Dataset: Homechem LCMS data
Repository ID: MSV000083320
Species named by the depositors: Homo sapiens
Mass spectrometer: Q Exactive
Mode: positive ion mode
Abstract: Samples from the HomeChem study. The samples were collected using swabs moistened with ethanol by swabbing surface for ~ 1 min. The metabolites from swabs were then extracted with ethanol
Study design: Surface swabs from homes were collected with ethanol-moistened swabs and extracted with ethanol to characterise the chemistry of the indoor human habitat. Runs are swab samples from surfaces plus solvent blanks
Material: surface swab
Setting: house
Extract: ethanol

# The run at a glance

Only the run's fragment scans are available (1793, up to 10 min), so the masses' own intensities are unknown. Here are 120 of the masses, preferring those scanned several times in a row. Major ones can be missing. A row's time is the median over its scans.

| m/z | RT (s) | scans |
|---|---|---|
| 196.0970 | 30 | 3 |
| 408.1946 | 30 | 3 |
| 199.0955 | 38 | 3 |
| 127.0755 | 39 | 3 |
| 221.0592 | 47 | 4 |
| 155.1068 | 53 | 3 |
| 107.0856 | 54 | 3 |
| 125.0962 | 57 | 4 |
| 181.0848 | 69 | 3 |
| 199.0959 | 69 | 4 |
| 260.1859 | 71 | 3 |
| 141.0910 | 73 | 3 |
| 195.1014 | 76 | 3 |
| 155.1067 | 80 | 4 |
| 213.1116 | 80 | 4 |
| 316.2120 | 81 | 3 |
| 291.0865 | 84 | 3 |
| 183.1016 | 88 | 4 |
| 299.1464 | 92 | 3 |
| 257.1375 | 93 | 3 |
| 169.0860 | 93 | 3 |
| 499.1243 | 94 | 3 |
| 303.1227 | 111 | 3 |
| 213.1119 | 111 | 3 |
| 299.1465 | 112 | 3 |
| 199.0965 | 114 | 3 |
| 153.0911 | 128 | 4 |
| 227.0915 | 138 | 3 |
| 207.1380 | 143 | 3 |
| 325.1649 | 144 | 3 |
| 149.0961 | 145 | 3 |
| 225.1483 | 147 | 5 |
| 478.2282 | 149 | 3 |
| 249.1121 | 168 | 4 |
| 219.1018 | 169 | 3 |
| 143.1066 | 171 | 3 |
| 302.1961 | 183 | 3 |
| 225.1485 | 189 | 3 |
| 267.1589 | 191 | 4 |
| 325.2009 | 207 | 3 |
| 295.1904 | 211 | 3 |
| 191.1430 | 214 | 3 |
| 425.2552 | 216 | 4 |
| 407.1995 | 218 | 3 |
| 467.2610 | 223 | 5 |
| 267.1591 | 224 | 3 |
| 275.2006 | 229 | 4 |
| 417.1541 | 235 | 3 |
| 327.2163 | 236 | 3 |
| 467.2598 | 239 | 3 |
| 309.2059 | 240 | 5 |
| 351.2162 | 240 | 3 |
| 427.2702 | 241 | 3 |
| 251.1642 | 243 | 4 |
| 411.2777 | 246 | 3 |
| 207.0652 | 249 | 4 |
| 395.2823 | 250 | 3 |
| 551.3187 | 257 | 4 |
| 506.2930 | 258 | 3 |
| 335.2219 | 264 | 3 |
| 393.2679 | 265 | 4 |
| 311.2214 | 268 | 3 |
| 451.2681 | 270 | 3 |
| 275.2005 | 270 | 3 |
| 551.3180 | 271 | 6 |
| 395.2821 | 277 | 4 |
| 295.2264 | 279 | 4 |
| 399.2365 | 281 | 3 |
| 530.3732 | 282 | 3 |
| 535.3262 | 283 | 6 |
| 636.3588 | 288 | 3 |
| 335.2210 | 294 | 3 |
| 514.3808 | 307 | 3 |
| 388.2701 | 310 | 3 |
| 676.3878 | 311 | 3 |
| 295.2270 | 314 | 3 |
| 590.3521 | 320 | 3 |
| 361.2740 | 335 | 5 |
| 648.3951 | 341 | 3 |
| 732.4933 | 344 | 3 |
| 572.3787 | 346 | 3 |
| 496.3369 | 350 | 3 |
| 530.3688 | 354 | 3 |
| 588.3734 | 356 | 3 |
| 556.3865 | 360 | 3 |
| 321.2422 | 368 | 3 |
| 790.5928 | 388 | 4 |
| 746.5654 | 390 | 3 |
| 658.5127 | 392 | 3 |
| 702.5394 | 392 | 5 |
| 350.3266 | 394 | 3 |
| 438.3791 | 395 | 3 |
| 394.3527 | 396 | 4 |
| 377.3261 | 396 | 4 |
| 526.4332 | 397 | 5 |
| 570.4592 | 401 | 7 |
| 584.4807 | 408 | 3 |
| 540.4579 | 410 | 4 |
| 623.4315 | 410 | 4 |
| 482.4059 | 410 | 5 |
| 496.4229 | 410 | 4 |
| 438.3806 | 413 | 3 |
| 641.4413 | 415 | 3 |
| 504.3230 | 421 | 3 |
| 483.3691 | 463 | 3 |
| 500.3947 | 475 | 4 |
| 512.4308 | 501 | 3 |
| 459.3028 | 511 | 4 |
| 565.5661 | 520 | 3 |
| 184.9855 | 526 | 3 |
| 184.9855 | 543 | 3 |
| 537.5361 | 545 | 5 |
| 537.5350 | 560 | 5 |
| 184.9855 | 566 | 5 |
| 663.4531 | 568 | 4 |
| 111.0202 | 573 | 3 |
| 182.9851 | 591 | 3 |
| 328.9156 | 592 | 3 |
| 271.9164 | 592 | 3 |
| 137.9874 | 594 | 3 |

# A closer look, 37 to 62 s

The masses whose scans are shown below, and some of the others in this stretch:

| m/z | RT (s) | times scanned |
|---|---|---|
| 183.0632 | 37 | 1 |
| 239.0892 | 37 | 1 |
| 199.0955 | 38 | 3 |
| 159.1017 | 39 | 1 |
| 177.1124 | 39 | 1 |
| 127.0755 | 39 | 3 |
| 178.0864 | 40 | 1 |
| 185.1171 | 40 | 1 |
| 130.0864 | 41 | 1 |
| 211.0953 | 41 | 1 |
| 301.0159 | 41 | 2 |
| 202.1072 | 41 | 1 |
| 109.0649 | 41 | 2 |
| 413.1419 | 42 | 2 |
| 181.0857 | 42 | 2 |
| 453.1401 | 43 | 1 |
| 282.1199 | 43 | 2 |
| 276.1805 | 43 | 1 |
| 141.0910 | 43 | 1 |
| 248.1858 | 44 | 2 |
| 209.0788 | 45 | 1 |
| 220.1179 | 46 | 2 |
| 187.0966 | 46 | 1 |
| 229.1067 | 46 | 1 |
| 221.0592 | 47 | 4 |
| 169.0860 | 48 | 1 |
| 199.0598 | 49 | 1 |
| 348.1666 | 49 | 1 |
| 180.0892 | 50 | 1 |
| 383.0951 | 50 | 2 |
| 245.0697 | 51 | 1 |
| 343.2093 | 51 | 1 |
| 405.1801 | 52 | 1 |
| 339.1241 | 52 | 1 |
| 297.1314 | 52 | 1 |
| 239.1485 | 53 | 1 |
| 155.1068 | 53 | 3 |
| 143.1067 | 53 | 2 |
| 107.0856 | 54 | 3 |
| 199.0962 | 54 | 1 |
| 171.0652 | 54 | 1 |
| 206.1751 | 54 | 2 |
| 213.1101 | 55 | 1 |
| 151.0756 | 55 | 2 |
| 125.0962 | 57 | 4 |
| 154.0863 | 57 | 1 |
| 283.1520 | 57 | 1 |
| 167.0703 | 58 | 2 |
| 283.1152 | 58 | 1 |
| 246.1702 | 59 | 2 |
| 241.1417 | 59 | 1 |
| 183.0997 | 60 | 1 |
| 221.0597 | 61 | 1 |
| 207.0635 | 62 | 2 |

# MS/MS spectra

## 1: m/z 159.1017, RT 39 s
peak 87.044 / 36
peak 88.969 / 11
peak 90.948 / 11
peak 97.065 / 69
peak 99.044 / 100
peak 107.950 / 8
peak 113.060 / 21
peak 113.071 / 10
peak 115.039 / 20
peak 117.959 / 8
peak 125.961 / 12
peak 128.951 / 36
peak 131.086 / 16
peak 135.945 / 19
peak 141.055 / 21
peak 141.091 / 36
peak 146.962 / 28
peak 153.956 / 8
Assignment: Ion C8H15O3+, likely [M+H]+ of C8H14O3; structure open. (p = 0.87).
Fragment ions: m/z 141.091 C8H13O2+ loss of H2O; m/z 115.039 C5H7O3+ loss of C3H8; m/z 113.060 C6H9O2+ loss of C2H6O; m/z 99.044 C5H7O2+ loss of C3H8O; m/z 97.065 C6H9O+ loss of C2H6O2; m/z 87.044 C4H7O2+ loss of C4H8O

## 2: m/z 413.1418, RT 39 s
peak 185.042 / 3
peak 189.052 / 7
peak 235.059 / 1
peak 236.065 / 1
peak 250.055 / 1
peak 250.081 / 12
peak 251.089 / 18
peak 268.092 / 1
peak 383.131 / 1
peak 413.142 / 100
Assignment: Tentatively COc1cc(CC(O)CO)cc(OC)c1OC1OC(CO)C(O)C(O)C1O or a related isomer (C17H26O10, [M+Na]+). (p = 0.63).
Fragment ions: m/z 413.142 C17H26NaO10+ precursor; m/z 383.131 C16H24NaO9+ loss of CH2O; m/z 251.089 C11H16NaO5+; m/z 250.081 C11H15NaO5+•; m/z 189.052 C9H10NaO3+; m/z 185.042 C6H10NaO5+

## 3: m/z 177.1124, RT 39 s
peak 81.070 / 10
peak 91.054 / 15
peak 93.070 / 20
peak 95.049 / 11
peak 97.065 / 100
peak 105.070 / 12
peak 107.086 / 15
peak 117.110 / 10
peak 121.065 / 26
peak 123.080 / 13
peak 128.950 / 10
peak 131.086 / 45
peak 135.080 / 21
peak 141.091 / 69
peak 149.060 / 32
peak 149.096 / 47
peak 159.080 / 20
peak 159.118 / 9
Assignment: Precursor loses 2 H2O to 141.091. No formula scored well. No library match.

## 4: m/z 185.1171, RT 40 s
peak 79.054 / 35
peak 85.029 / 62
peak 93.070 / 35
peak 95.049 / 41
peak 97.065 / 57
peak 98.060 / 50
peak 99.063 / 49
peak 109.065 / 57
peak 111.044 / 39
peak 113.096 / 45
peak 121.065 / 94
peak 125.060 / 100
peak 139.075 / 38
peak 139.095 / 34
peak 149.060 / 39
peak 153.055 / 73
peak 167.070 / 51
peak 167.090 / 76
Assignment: Ion C10H17O3+, likely [M+H]+ of C10H16O3; structure open. (p = 0.89).
Fragment ions: m/z 139.075 C8H11O2+ loss of C2H6O; m/z 125.060 C7H9O2+ loss of C3H8O; m/z 121.065 C8H9O+; m/z 113.096 C7H13O+ loss of C3H4O2; m/z 111.044 C6H7O2+ loss of C4H10O; m/z 109.065 C7H9O+ loss of C3H8O2; m/z 97.065 C6H9O+ loss of C4H8O2; m/z 95.049 C6H7O+ loss of C4H10O2; m/z 93.070 C7H9+ loss of C3H8O3; m/z 85.029 C4H5O2+; m/z 79.054 C6H7+

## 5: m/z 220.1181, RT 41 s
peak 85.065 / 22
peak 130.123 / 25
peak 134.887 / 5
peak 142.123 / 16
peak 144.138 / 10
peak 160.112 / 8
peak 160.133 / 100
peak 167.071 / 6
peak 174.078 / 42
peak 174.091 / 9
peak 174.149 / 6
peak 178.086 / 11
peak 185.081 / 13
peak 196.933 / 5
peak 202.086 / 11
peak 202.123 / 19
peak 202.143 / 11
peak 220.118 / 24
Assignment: Ion C9H18NO5+, likely [M+H]+ of C9H17NO5; structure open. This scan alone may not settle the call. (p = 0.91).
Fragment ions: m/z 220.118 C9H18NO5+ precursor; m/z 185.081 C9H13O4+ loss of H2O + NH3; m/z 142.123 C8H16NO+ loss of CH2O4; m/z 130.123 C7H16NO+ loss of C2H2O4; m/z 85.065 C5H9O+
Possible structures for C9H17NO5 [M+H]+ (probability): 4-amino-2-hydroxy-2-(2-methylpropyl)pentanedioic acid, CC(C)CC(O)(CC(N)C(=O)O)C(=O)O, p=0.13; something else, p=0.87

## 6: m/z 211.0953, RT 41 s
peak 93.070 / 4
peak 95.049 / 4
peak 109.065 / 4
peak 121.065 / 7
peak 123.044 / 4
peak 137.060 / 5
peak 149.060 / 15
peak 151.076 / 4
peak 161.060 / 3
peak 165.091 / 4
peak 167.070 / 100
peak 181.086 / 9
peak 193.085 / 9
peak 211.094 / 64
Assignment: Tentative composition C9H16NaO4+. The call may need more than this one scan.

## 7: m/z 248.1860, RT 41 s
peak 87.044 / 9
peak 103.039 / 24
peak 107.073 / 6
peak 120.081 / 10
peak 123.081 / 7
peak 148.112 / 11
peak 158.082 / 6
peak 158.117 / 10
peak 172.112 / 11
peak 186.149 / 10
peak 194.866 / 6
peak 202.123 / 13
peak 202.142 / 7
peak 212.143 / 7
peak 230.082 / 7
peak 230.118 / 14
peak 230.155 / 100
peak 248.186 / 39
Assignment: Tentative composition C12H26NO4+. This scan alone may not settle the call.

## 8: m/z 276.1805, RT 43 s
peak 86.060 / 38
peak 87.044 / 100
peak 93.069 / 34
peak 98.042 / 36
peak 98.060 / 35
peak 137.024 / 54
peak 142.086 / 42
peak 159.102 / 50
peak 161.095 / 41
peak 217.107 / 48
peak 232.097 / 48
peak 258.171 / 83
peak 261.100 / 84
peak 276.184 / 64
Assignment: Tentative composition C13H26NO5+. (p = 0.79).
Fragment ions: m/z 258.171 C13H24NO4+ loss of H2O; m/z 217.107 C10H17O5+ loss of C3H9N; m/z 161.095 C11H13O+; m/z 159.102 C8H15O3+; m/z 142.086 C7H12NO2+; m/z 137.024 C7H5O3+; m/z 98.060 C5H8NO+; m/z 87.044 C4H7O2+; m/z 86.060 C4H8NO+

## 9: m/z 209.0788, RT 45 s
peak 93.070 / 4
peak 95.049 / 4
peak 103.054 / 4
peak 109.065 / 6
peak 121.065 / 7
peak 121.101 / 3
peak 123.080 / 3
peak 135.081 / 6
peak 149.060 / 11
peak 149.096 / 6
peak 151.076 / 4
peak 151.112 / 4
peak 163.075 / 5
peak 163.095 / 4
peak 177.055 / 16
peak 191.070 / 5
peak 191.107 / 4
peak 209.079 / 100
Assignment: Ion C9H14NaO4+, likely [M+Na]+ of C9H14O4; structure open. Another ion of the same compound would help confirm this. (p = 0.89).
Fragment ions: m/z 209.079 C9H14NaO4+ precursor; m/z 151.076 C9H11O2+; m/z 149.060 C9H9O2+; m/z 121.065 C8H9O+; m/z 109.065 C7H9O+; m/z 103.054 C8H7+; m/z 95.049 C6H7O+; m/z 93.070 C7H9+

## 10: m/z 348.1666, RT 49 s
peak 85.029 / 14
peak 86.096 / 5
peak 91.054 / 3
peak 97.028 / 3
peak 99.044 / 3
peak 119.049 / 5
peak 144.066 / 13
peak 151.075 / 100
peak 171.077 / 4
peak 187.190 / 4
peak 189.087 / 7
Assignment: Tentatively COc1cc(CCO)ccc1OC1OC(CO)C(O)C(O)C1O or a related isomer (C15H22O8, [M+NH4]+). (p = 0.58).
Fragment ions: m/z 151.075 C9H11O2+; m/z 119.049 C8H7O+; m/z 85.029 C4H5O2+

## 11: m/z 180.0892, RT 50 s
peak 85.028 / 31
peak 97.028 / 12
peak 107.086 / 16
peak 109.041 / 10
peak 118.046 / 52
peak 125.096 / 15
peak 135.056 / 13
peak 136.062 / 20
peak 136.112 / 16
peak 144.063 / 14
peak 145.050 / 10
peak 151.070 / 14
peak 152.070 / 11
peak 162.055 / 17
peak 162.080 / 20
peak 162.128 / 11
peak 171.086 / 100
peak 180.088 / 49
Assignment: Precursor loses H2O to 162.080. Fragments with one fitting formula: 107.086 C8H11+. No formula scored well. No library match.

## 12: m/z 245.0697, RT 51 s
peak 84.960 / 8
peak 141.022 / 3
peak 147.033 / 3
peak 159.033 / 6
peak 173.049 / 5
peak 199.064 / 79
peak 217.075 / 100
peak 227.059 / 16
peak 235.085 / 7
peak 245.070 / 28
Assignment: Likely metal adduct ion. (p = 0.85)

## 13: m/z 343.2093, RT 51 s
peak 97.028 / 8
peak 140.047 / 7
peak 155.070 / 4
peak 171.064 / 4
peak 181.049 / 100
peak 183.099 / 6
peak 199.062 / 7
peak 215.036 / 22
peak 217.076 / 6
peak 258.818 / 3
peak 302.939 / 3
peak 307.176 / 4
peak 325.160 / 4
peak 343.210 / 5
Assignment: Tentative composition C16H32NaO6+. This scan alone may not settle the call.

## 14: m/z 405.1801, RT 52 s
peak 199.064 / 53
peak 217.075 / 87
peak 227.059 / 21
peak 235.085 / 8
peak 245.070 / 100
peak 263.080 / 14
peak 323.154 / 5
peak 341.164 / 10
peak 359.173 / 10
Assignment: Precursor loses CH2O2 + H2O to 341.164. Tentative formulas, best first: C15H35O8P2+ 0.40; C16H29N4O6S+ 0.16; C20H31NaO5P+ 0.12. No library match.

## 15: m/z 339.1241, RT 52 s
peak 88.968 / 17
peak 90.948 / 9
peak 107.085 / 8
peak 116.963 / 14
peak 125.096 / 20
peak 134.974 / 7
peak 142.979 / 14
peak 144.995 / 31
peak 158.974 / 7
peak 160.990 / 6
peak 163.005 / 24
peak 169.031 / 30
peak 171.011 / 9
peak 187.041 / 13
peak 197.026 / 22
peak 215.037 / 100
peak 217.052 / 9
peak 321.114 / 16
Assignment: Reads as iron adduct ion (FeC16H27O4+). (p = 0.82)

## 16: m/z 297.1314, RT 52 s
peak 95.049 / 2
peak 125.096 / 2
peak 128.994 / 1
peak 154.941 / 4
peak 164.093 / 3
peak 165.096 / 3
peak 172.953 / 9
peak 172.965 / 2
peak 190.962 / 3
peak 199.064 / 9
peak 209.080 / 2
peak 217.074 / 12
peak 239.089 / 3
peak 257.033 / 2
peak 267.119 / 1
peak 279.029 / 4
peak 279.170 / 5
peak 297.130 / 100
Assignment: Tentative composition C13H22NaO6+. Another ion of the same compound would help confirm this.

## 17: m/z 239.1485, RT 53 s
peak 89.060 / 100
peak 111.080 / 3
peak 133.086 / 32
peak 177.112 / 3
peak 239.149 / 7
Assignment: [M+H]+ of C10H22O6, probably pentaethylene glycol, OCCOCCOCCOCCOCCO. (p = 0.88). Likely class: Organooxygen compounds.
Fragment ions: m/z 239.149 C10H23O6+ precursor; m/z 89.060 C4H9O2+ from *CCOCCO
Possible structures for C10H22O6 [M+H]+ (probability): pentaethylene glycol, OCCOCCOCCOCCOCCO, p=0.88; something else, p=0.12

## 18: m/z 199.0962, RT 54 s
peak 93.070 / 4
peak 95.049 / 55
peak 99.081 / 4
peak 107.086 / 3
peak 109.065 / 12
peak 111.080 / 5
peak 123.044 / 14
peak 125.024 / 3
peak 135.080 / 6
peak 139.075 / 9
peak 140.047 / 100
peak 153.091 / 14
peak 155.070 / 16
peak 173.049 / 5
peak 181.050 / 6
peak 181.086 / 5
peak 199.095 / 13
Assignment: Ion C10H15O4+, likely [M+H]+ of C10H14O4; structure open. This scan alone may not settle the call. (p = 0.77).
Fragment ions: m/z 199.095 C10H15O4+ precursor; m/z 181.086 C10H13O3+ loss of H2O; m/z 155.070 C8H11O3+ loss of C2H4O; m/z 153.091 C9H13O2+ loss of CH2O2; m/z 140.047 C7H8O3+•; m/z 139.075 C8H11O2+ loss of C2H4O2; m/z 123.044 C7H7O2+ loss of C3H8O2; m/z 111.080 C7H11O+ loss of C3H4O3; m/z 109.065 C7H9O+ loss of C3H6O3; m/z 99.081 C6H11O+; m/z 95.049 C6H7O+

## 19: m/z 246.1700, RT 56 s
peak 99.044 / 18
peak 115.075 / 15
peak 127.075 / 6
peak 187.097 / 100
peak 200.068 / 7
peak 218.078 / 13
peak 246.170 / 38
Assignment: Ion C12H24NO4+, likely [M]+ of C12H24NO4; structure open. (p = 0.90). Likely class: Organonitrogen compounds.
Fragment ions: m/z 246.170 C12H24NO4+ precursor; m/z 187.097 C9H15O4+ loss of C3H9N; m/z 127.075 C7H11O2+; m/z 115.075 C6H11O2+; m/z 99.044 C5H7O2+

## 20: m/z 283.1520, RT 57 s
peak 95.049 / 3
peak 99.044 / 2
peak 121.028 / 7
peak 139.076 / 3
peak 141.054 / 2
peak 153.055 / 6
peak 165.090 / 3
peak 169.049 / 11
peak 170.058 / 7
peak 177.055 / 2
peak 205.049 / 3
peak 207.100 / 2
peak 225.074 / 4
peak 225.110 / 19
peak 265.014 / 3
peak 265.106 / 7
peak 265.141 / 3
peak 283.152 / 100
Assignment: Tentative composition C13H24NaO5+. (p = 0.51).
Fragment ions: m/z 283.152 C13H24NaO5+ precursor; m/z 265.141 C13H22NaO4+ loss of H2O; m/z 225.110 C10H18NaO4+ loss of C3H6O; m/z 225.074 C9H14NaO5+ loss of C4H10; m/z 153.055 C8H9O3+; m/z 141.054 C7H9O3+; m/z 139.076 C8H11O2+; m/z 121.028 C7H5O2+; m/z 99.044 C5H7O2+; m/z 95.049 C6H7O+

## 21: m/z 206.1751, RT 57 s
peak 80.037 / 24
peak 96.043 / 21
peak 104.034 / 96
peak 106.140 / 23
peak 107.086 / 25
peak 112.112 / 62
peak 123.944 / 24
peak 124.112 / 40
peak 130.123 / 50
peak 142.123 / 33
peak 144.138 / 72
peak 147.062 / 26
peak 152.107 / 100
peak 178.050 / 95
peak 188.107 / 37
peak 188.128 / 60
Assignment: Tentative composition C10H24NO3+.

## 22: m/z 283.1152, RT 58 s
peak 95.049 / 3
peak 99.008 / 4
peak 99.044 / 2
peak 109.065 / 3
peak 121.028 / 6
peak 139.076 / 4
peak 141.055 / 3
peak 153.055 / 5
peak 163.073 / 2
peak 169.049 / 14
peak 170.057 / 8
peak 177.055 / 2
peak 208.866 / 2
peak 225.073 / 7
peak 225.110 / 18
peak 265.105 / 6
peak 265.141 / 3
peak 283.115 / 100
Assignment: Ion C12H20NaO6+, likely [M+Na]+ of C12H20O6; structure open. (p = 0.72).
Fragment ions: m/z 283.115 C12H20NaO6+ precursor; m/z 265.105 C12H18NaO5+ loss of H2O; m/z 225.110 C10H18NaO4+ loss of C2H2O2; m/z 225.073 C9H14NaO5+ loss of C3H6O; m/z 177.055 C10H9O3+; m/z 170.057 C8H10O4+•; m/z 169.049 C8H9O4+; m/z 163.073 C8H12NaO2+; m/z 153.055 C8H9O3+; m/z 141.055 C7H9O3+; m/z 139.076 C8H11O2+; m/z 121.028 C7H5O2+; m/z 109.065 C7H9O+; m/z 99.044 C5H7O2+; m/z 99.008 C4H3O3+; m/z 95.049 C6H7O+
Possible structures for C12H20O6 [M+Na]+ (probability): CC1(C)OC2C(O)C3OC(C)(C)OC3C(O)C2O1, p=0.04; CC1(C)OCC(C2OC(O)C3OC(C)(C)OC32)O1, p=0.04; CC1(C)OCC(C2OC(O)C3(O)C(C)(C)C23O)O1, p=0.03; something else, p=0.89

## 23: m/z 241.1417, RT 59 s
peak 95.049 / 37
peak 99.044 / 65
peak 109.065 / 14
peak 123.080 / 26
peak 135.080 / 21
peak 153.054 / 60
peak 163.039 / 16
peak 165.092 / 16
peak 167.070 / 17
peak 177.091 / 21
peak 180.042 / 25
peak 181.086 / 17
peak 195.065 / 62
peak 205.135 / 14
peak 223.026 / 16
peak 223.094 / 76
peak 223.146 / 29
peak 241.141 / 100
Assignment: Fragments with one fitting formula: 165.092 C10H13O2+, 109.065 C7H9O+, 99.044 C5H7O2+, 95.049 C6H7O+. No formula scored well. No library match.

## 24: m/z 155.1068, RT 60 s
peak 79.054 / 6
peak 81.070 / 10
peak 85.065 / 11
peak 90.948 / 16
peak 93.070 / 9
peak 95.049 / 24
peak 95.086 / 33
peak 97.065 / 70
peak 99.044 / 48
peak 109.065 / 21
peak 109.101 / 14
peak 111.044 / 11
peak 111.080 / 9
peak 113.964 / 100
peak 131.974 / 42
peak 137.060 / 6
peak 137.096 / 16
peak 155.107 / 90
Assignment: Ion C9H15O2+, likely [M+H]+ of C9H14O2; structure open. (p = 0.85).
Fragment ions: m/z 155.107 C9H15O2+ precursor; m/z 137.096 C9H13O+ loss of H2O; m/z 111.080 C7H11O+ loss of C2H4O; m/z 111.044 C6H7O2+ loss of C3H8; m/z 109.101 C8H13+ loss of CH2O2; m/z 109.065 C7H9O+ loss of C2H6O; m/z 99.044 C5H7O2+ loss of C4H8; m/z 97.065 C6H9O+ loss of C3H6O; m/z 95.086 C7H11+ loss of C2H4O2; m/z 95.049 C6H7O+ loss of C3H8O; m/z 93.070 C7H9+ loss of C2H6O2; m/z 85.065 C5H9O+ loss of C4H6O; m/z 81.070 C6H9+ loss of C3H6O2; m/z 79.054 C6H7+ loss of C3H8O2

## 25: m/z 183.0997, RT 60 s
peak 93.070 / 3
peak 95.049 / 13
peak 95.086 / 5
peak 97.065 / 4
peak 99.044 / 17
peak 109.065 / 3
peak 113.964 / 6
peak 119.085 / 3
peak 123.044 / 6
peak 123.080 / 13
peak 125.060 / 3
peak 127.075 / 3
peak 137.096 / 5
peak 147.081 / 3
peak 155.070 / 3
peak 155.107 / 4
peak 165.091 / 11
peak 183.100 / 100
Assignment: Fragments with one fitting formula: 155.107 C9H15O2+, 137.096 C9H13O+, 127.075 C7H11O2+, 125.060 C7H9O2+, 123.044 C7H7O2+, 119.085 C9H11+, 109.065 C7H9O+, 99.044 C5H7O2+, 95.086 C7H11+, 95.049 C6H7O+, 93.070 C7H9+. No formula scored well. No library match.

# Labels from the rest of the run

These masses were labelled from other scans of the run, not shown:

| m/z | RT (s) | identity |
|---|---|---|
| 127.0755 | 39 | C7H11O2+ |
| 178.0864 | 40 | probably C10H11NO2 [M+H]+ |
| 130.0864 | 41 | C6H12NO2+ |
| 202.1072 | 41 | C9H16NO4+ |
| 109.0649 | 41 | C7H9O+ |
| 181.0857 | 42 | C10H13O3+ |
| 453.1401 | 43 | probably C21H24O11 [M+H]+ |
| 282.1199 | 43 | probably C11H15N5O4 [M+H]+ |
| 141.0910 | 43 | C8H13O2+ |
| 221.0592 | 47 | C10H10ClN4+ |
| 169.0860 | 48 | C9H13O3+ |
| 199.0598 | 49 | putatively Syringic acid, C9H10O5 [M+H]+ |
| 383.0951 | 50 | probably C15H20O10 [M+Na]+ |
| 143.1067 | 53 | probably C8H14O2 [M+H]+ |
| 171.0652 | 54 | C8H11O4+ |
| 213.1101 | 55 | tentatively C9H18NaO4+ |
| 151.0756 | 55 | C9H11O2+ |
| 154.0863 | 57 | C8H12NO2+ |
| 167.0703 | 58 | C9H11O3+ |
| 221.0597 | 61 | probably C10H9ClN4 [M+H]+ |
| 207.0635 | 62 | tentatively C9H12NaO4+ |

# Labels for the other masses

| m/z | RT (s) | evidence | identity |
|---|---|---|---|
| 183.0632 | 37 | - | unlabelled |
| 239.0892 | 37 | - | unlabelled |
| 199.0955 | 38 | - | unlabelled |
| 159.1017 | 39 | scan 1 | probably C8H14O3 [M+H]+ |
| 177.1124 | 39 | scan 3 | unlabelled |
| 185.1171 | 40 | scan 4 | probably C10H16O3 [M+H]+ |
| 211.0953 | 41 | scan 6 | tentatively C9H16NaO4+ |
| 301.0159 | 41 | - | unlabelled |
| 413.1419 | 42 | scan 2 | tentatively COc1cc(CC(O)CO)cc(OC)c1OC1OC(CO)C(O)C(O)C1O or an isomer, C17H26O10 [M+Na]+ |
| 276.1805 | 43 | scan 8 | tentatively C13H26NO5+ |
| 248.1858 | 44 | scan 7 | tentatively C12H26NO4+ |
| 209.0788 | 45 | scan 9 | probably C9H14O4 [M+Na]+ |
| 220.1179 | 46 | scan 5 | probably C9H17NO5 [M+H]+ |
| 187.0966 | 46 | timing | probably [M+H]+ of the molecule that gives 209.0788 (C9H14O4) |
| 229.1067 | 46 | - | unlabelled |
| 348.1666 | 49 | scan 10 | tentatively COc1cc(CCO)ccc1OC1OC(CO)C(O)C(O)C1O or an isomer, C15H22O8 [M+NH4]+ |
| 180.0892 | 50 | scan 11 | unlabelled |
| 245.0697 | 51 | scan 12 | probably a metal adduct ion |
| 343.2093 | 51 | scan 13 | tentatively C16H32NaO6+ |
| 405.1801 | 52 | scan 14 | unlabelled |
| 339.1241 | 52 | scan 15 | probably an iron adduct ion |
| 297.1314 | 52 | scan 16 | tentatively C13H22NaO6+ |
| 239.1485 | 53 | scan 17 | likely pentaethylene glycol, C10H22O6 [M+H]+, usually a lab contaminant |
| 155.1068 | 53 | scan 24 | probably C9H14O2 [M+H]+ |
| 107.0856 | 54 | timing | probably [M+H-2H2O]+ of the molecule that gives 143.1067 (C8H14O2) |
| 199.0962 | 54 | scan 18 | probably C10H14O4 [M+H]+ |
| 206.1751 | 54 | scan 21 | tentatively C10H24NO3+ |
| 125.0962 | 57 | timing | probably [M+H-H2O]+ of the molecule that gives 143.1067 (C8H14O2) |
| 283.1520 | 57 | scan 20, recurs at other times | tentatively C13H24NaO5+ (perhaps background, or a peak's tail) |
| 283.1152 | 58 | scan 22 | probably C12H20O6 [M+Na]+ |
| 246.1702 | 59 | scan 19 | probably C12H24NO4 [M]+ |
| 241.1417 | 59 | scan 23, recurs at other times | unlabelled (perhaps background, or a peak's tail) |
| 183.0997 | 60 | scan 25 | unlabelled |

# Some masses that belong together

- At 45 s, 2 masses probably come from one molecule, C9H14O4: 209.0788 [M+Na]+ and 187.0966 [M+H]+.
- At 53 s, 3 masses probably come from one molecule, C8H14O2: 143.1067 [M+H]+, 125.0962 [M+H-H2O]+ and 107.0856 [M+H-2H2O]+.